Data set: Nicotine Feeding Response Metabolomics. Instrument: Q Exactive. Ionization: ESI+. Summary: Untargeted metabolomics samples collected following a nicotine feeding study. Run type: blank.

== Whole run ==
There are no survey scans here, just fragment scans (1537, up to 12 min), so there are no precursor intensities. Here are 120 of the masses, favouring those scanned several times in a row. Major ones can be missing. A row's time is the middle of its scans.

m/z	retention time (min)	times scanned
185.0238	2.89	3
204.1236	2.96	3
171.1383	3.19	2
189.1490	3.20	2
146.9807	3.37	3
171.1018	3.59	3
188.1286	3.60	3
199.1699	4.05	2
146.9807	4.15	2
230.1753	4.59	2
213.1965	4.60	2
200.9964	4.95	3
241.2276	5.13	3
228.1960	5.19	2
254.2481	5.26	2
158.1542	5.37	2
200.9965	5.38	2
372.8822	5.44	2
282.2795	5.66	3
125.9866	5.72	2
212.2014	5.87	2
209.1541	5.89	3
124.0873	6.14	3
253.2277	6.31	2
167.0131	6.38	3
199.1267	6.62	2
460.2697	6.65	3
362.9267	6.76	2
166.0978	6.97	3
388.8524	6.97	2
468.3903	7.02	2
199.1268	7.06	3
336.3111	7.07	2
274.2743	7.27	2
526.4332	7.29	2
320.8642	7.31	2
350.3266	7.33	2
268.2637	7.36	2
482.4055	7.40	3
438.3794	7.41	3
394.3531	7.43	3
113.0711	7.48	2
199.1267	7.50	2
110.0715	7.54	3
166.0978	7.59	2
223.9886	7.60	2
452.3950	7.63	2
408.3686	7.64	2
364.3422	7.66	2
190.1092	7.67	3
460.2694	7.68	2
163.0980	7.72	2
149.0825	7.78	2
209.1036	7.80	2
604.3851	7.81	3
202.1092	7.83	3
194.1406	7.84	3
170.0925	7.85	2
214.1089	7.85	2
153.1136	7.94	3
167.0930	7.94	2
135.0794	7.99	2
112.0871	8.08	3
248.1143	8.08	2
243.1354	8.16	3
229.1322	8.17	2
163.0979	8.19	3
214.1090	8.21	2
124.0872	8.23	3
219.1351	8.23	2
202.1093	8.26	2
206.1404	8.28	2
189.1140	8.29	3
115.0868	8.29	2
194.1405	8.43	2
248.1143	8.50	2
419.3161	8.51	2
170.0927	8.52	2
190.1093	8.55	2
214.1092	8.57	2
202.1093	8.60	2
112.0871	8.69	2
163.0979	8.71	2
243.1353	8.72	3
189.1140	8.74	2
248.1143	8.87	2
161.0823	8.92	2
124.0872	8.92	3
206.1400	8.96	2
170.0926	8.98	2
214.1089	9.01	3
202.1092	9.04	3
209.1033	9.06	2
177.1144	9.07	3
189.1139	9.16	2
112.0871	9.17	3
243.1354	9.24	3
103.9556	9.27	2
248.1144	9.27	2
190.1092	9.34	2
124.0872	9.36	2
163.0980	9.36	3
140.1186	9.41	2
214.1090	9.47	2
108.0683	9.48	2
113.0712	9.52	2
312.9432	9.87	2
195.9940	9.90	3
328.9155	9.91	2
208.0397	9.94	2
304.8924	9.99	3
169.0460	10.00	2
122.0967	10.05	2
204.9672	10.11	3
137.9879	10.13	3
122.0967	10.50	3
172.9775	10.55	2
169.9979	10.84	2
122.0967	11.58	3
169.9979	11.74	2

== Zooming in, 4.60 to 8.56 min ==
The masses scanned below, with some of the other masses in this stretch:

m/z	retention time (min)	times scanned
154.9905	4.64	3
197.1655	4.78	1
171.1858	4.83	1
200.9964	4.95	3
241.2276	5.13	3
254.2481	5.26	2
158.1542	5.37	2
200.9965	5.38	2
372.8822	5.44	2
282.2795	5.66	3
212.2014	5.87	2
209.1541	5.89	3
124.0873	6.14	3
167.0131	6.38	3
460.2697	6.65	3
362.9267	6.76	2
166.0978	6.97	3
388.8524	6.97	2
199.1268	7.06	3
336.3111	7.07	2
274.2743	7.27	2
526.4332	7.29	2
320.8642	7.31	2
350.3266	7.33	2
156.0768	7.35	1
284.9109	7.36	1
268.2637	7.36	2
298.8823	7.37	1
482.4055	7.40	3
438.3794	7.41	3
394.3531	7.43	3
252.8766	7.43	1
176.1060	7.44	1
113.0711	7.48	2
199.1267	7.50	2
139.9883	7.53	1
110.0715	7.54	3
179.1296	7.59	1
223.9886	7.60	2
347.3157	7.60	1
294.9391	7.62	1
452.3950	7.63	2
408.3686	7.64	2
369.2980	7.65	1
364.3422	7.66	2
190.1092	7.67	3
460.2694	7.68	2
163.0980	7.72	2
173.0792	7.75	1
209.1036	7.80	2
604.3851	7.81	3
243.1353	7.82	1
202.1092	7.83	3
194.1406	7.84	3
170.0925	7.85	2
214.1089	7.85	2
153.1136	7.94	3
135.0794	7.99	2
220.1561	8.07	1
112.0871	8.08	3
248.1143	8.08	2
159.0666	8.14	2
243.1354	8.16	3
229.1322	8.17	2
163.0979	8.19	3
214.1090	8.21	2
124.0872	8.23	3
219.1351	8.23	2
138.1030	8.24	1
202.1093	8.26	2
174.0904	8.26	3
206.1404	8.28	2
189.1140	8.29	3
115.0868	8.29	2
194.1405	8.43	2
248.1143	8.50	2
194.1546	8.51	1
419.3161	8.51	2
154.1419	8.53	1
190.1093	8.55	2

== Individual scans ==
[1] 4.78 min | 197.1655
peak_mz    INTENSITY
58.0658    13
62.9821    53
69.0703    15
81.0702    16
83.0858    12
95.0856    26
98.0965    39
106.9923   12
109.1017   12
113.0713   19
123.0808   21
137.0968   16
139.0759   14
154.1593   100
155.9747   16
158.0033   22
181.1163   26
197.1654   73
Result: Precursor loses HNCO to 154.1593. Best ion formula, uncertain: C11H21N2O+. The call may need more than this one scan. (p = 0.57)

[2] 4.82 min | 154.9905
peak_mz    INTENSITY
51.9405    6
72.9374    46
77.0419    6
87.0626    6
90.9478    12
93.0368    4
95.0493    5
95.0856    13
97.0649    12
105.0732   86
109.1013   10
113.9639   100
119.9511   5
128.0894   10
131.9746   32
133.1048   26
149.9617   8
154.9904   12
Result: Probably not a sample metabolite as such: iron adduct ion, FeC4H7N2O+. (p = 0.95)

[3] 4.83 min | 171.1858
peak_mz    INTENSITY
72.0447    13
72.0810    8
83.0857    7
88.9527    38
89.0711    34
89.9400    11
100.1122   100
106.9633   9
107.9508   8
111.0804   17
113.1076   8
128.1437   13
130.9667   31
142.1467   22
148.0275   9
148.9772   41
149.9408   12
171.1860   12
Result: Likely formula C10H22N2 ([M+H]+, ion C10H23N2+). Much of the strong signal is not assigned to this ion.

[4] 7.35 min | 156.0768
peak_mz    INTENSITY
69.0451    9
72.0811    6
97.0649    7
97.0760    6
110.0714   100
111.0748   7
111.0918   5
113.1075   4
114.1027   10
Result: Precursor loses CH2O2 to 110.0714. Tentatively histidine, NC(Cc1c[nH]cn1)C(=O)O (C6H9N3O2, [M+H]+). (p = 0.61).
Ranked candidates for C6H9N3O2 [M+H]+:
histidine, NC(Cc1c[nH]cn1)C(=O)O 0.61
not listed 0.39

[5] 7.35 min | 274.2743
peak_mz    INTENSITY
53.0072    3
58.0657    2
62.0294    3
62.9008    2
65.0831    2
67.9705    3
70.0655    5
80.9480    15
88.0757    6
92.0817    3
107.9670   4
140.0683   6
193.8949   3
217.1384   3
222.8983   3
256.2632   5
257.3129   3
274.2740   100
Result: Precursor loses H2O to 256.2632. Ion formula C16H36NO2+; adduct and structure open.

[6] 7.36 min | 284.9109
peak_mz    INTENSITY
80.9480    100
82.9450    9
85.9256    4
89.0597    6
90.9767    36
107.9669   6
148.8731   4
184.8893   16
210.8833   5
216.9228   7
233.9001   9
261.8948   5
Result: Reads as inorganic or metal-containing ion. (p = 0.80)

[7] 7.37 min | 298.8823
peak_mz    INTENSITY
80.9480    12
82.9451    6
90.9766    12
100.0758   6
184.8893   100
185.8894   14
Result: Reads as inorganic or metal-containing ion. (p = 0.80)

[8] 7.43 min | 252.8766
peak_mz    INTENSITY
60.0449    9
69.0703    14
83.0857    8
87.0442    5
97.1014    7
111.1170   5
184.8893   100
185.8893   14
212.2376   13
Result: No confident formula. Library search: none.

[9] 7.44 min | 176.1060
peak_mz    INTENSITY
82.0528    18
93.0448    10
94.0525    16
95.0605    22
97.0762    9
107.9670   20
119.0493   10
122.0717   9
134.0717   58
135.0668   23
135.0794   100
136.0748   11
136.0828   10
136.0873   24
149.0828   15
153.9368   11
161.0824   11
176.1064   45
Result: Best ion formula, uncertain: C11H14NO+. The call may need more than this one scan.

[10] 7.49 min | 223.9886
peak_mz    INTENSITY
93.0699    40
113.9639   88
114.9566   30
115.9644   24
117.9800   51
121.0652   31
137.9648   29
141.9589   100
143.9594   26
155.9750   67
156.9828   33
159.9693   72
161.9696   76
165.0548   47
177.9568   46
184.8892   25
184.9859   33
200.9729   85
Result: Reads as inorganic or metal-containing ion. (p = 0.80)

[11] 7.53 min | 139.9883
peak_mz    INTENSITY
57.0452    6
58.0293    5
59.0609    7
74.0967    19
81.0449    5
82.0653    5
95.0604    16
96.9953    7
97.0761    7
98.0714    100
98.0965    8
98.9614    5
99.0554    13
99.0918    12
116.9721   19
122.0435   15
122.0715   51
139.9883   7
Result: No confident formula. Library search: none.

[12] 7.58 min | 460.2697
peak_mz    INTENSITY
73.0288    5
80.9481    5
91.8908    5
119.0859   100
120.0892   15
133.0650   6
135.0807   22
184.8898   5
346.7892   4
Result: Best ion formula, uncertain: C26H38NO6+. A better scan would help confirm this. (p = 0.78)

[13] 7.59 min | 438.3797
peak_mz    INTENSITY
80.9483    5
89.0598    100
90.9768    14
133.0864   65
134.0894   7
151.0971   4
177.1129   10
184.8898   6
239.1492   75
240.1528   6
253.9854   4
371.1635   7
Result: Likely formula C23H48O6 ([M+NH4]+, ion C23H52NO6+). (p = 0.89).
Ranked candidates for C23H48O6 [M+NH4]+:
2-[2-[2-[2-(2-tridecoxyethoxy)ethoxy]ethoxy]ethoxy]ethanol, CCCCCCCCCCCCCOCCOCCOCCOCCOCCO 0.13
CCCCCCCCCCCC(C)OCCOCCOCCOCCOCCO (in silico) 0.08
CCCCCCCC(CCCCC)OCCOCCOCCOCCOCCO 0.03
not listed 0.76

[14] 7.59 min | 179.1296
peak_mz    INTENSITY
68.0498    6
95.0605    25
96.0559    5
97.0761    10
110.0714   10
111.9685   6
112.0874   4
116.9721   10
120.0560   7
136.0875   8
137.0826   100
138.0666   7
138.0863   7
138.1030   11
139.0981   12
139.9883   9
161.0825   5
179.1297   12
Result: Precursor loses C3H6 to 137.0826. Likely formula C9H14N4 ([M+H]+, ion C9H15N4+). (p = 0.71)

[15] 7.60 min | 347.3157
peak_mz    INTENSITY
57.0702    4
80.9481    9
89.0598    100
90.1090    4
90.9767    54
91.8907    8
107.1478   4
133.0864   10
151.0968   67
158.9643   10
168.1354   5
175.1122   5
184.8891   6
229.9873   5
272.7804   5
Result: [M+H]+ of C20H42O4; probably 2-[2-(2-tetradecoxyethoxy)ethoxy]ethanol, CCCCCCCCCCCCCCOCCOCCOCCO or a near isomer. (p = 0.72) Likely class: Organooxygen compounds.

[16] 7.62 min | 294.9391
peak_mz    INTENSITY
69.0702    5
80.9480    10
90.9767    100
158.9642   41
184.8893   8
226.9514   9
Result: Reads as salt cluster ion. (p = 0.80)

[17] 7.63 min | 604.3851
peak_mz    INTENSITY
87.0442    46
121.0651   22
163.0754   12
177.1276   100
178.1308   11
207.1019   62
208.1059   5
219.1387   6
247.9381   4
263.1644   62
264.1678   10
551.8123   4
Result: [M+NH4]+ of C34H50O8, probably Cc1cc(CCC(=O)OCCOCCOCCOC(=O)CCc2cc(C)c(O)c(C(C)(C)C)c2)cc(C(C)(C)C)c1O. (p = 0.85). Likely class: Benzene and substituted derivatives.
Ranked candidates for C34H50O8 [M+NH4]+:
Cc1cc(CCC(=O)OCCOCCOCCOC(=O)CCc2cc(C)c(O)c(C(C)(C)C)c2)cc(C(C)(C)C)c1O 0.85
not listed 0.15

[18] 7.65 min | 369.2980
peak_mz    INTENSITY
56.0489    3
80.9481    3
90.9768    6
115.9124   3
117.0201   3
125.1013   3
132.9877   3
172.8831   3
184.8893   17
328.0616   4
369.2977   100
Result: Appears at about the same time as scan 15, and together they fit one molecule, C20H42O4, as [M+H]+ there and [M+Na]+ here. The ion is then C20H42NaO4+.

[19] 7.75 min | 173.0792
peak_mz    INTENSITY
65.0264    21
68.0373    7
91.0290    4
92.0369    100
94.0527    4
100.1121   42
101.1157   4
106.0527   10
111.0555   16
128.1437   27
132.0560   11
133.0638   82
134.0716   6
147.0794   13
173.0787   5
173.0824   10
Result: Best ion formula, uncertain: C7H10N4Na+. Another ion of the same compound would help confirm this. (p = 0.76)

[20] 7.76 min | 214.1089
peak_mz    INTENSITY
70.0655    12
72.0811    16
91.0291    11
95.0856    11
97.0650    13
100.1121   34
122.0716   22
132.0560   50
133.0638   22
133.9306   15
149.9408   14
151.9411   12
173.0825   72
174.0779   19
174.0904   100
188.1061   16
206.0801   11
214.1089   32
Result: Ion formula C11H12N5+; adduct and structure open. A better scan would help confirm this. (p = 0.94)

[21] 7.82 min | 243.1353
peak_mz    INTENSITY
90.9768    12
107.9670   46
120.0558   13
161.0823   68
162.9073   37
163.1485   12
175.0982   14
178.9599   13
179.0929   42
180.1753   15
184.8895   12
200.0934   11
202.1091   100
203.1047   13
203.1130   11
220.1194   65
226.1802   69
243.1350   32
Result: Ion formula C12H15N6+; adduct and structure open. Another ion of the same compound would help confirm this. Much of the strong signal is not assigned to this ion.

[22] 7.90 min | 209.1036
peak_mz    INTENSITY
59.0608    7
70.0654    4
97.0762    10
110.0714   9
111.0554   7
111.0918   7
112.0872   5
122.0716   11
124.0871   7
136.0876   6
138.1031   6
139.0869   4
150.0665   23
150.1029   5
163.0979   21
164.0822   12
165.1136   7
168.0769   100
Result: Precursor loses CH3NO to 164.0822, CH2O2 to 163.0979. Best ion formula, uncertain: C9H13N4O2+. (p = 0.88)

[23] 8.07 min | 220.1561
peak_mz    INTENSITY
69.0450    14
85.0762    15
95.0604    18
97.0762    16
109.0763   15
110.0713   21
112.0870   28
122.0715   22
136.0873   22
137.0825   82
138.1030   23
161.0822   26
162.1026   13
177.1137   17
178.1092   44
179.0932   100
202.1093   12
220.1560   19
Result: Precursor loses C3H6 to 178.1092, C3H9N to 161.0822. Best ion formula, uncertain: C11H18N5+. (p = 0.52)

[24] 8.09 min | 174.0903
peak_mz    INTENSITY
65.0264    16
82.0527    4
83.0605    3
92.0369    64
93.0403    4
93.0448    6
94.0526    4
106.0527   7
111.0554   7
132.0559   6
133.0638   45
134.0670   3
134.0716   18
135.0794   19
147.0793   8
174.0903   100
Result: Precursor loses HCN to 147.0793. No confident formula. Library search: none.

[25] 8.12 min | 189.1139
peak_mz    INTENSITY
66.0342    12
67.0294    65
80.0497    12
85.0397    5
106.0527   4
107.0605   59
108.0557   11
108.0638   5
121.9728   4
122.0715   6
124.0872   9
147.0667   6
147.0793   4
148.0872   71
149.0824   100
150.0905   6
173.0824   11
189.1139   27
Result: Best ion formula, uncertain: C10H13N4+. (p = 0.69)

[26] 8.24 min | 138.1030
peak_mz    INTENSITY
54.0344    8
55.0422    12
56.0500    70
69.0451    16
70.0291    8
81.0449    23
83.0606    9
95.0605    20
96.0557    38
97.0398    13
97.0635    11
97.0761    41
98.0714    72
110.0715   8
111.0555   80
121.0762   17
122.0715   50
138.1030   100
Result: Precursor loses NH3 to 121.0762, C2H4 to 110.0715, C3H6 to 96.0557. Ion formula C7H12N3+; adduct and structure open. (p = 0.96)

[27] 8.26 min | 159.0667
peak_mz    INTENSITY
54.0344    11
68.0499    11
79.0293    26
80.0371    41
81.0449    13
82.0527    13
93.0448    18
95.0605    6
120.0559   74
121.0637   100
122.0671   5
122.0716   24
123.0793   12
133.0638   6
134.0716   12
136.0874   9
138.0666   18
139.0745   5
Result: Small ions: 95.0605 C5H7N2+, 81.0449 C4H5N2+, 79.0293 C4H3N2+. Tentative formulas, best first: C8H7N4+, score 0.86. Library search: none.

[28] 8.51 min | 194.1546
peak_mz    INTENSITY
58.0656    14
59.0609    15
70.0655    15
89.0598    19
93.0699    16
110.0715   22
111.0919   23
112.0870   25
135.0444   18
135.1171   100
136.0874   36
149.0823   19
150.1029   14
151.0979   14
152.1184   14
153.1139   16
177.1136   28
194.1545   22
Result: Best ion formula, uncertain: C12H20NO+. The call may need more than this one scan.

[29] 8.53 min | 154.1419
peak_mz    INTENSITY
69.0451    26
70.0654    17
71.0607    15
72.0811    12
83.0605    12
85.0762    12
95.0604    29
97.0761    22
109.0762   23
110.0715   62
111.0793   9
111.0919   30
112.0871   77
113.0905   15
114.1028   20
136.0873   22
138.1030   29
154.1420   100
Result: Best ion formula, uncertain: C9H17N2+. What was isolated is the M+1 isotope of that ion.

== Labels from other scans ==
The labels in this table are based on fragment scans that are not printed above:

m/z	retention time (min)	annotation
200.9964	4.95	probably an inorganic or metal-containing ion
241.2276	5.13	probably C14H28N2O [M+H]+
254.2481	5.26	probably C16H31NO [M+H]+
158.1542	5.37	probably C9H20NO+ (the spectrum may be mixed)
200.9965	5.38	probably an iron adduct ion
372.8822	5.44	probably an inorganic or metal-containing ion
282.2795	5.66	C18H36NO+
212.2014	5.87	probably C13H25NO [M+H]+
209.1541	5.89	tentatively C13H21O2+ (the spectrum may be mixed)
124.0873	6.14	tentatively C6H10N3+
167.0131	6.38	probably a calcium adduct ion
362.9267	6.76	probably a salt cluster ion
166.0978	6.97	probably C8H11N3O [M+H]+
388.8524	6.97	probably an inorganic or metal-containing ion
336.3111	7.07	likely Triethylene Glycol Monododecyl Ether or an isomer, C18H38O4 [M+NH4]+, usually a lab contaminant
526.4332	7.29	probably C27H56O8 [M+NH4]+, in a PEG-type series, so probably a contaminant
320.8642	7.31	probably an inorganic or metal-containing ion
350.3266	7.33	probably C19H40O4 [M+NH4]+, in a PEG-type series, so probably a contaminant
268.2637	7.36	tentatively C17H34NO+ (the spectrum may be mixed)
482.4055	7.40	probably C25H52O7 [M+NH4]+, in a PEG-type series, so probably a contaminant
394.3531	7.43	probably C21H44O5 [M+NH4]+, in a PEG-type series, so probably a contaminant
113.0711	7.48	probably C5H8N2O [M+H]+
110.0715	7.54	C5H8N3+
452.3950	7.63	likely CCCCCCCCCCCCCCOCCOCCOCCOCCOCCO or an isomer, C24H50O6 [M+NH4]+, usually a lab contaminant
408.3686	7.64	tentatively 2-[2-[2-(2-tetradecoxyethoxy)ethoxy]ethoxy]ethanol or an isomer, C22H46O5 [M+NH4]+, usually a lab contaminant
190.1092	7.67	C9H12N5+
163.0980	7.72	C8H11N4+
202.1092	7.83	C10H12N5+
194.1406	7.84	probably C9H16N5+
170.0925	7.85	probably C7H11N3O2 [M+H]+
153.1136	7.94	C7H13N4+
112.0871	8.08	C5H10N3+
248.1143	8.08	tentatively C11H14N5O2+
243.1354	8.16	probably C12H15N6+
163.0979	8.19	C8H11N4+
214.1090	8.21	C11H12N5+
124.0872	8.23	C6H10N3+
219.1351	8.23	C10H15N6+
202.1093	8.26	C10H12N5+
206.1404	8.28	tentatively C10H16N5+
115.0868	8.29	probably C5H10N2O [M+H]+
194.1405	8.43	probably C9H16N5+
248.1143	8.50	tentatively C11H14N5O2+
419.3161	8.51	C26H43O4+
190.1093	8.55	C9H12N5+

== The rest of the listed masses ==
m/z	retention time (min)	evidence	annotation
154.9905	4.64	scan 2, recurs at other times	probably an iron adduct ion (perhaps background, or a peak's tail)
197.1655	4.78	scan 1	tentatively C11H21N2O+
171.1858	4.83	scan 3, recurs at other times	probably C10H22N2 [M+H]+ (the spectrum may be mixed) (perhaps background, or a peak's tail)
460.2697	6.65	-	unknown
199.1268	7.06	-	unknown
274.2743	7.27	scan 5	probably C16H36NO2+
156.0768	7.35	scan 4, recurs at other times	tentatively histidine, C6H9N3O2 [M+H]+ (perhaps background, or a peak's tail)
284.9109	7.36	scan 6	probably an inorganic or metal-containing ion
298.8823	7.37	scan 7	probably an inorganic or metal-containing ion
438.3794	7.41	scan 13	probably C23H48O6 [M+NH4]+, in a PEG-type series, so probably a contaminant
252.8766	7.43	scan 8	unknown
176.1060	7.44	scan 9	tentatively C11H14NO+
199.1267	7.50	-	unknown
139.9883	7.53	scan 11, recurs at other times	unknown (perhaps background, or a peak's tail)
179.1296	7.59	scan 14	probably C9H14N4 [M+H]+
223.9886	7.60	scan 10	probably an inorganic or metal-containing ion
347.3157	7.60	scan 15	likely 2-[2-(2-tetradecoxyethoxy)ethoxy]ethanol or an isomer, C20H42O4 [M+H]+, usually a lab contaminant
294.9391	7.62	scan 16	probably a salt cluster ion
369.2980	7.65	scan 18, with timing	probably [M+Na]+ of the molecule that gives 347.3157 (likely 2-[2-(2-tetradecoxyethoxy)ethoxy]ethanol or an isomer), usually a lab contaminant
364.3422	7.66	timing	probably [M+NH4]+ of the molecule that gives 347.3157 (likely 2-[2-(2-tetradecoxyethoxy)ethoxy]ethanol or an isomer), usually a lab contaminant
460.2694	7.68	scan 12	tentatively C26H38NO6+
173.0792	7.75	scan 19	tentatively C7H10N4Na+
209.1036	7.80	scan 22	tentatively C9H13N4O2+
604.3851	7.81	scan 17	likely Cc1cc(CCC(=O)OCCOCCOCCOC(=O)CCc2cc(C)c(O)c(C(C)(C)C)c2)cc(C(C)(C)C)c1O, C34H50O8 [M+NH4]+, usually a lab contaminant
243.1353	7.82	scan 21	probably C12H15N6+ (the spectrum may be mixed)
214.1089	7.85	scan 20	probably C11H12N5+
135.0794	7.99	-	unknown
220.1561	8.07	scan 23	tentatively C11H18N5+
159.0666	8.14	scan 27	unknown
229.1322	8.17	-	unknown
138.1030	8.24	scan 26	C7H12N3+
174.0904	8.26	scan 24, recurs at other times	unknown (perhaps background, or a peak's tail)
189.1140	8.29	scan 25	tentatively C10H13N4+
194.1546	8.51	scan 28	tentatively C12H20NO+
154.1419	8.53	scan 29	perhaps an isotope peak of C9H17N2+

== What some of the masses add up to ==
- At 7.60 min, 3 masses probably come from one molecule, likely 2-[2-(2-tetradecoxyethoxy)ethoxy]ethanol or an isomer (C20H42O4), usually a lab contaminant: 347.3157 [M+H]+, 369.2980 [M+Na]+ and 364.3422 [M+NH4]+.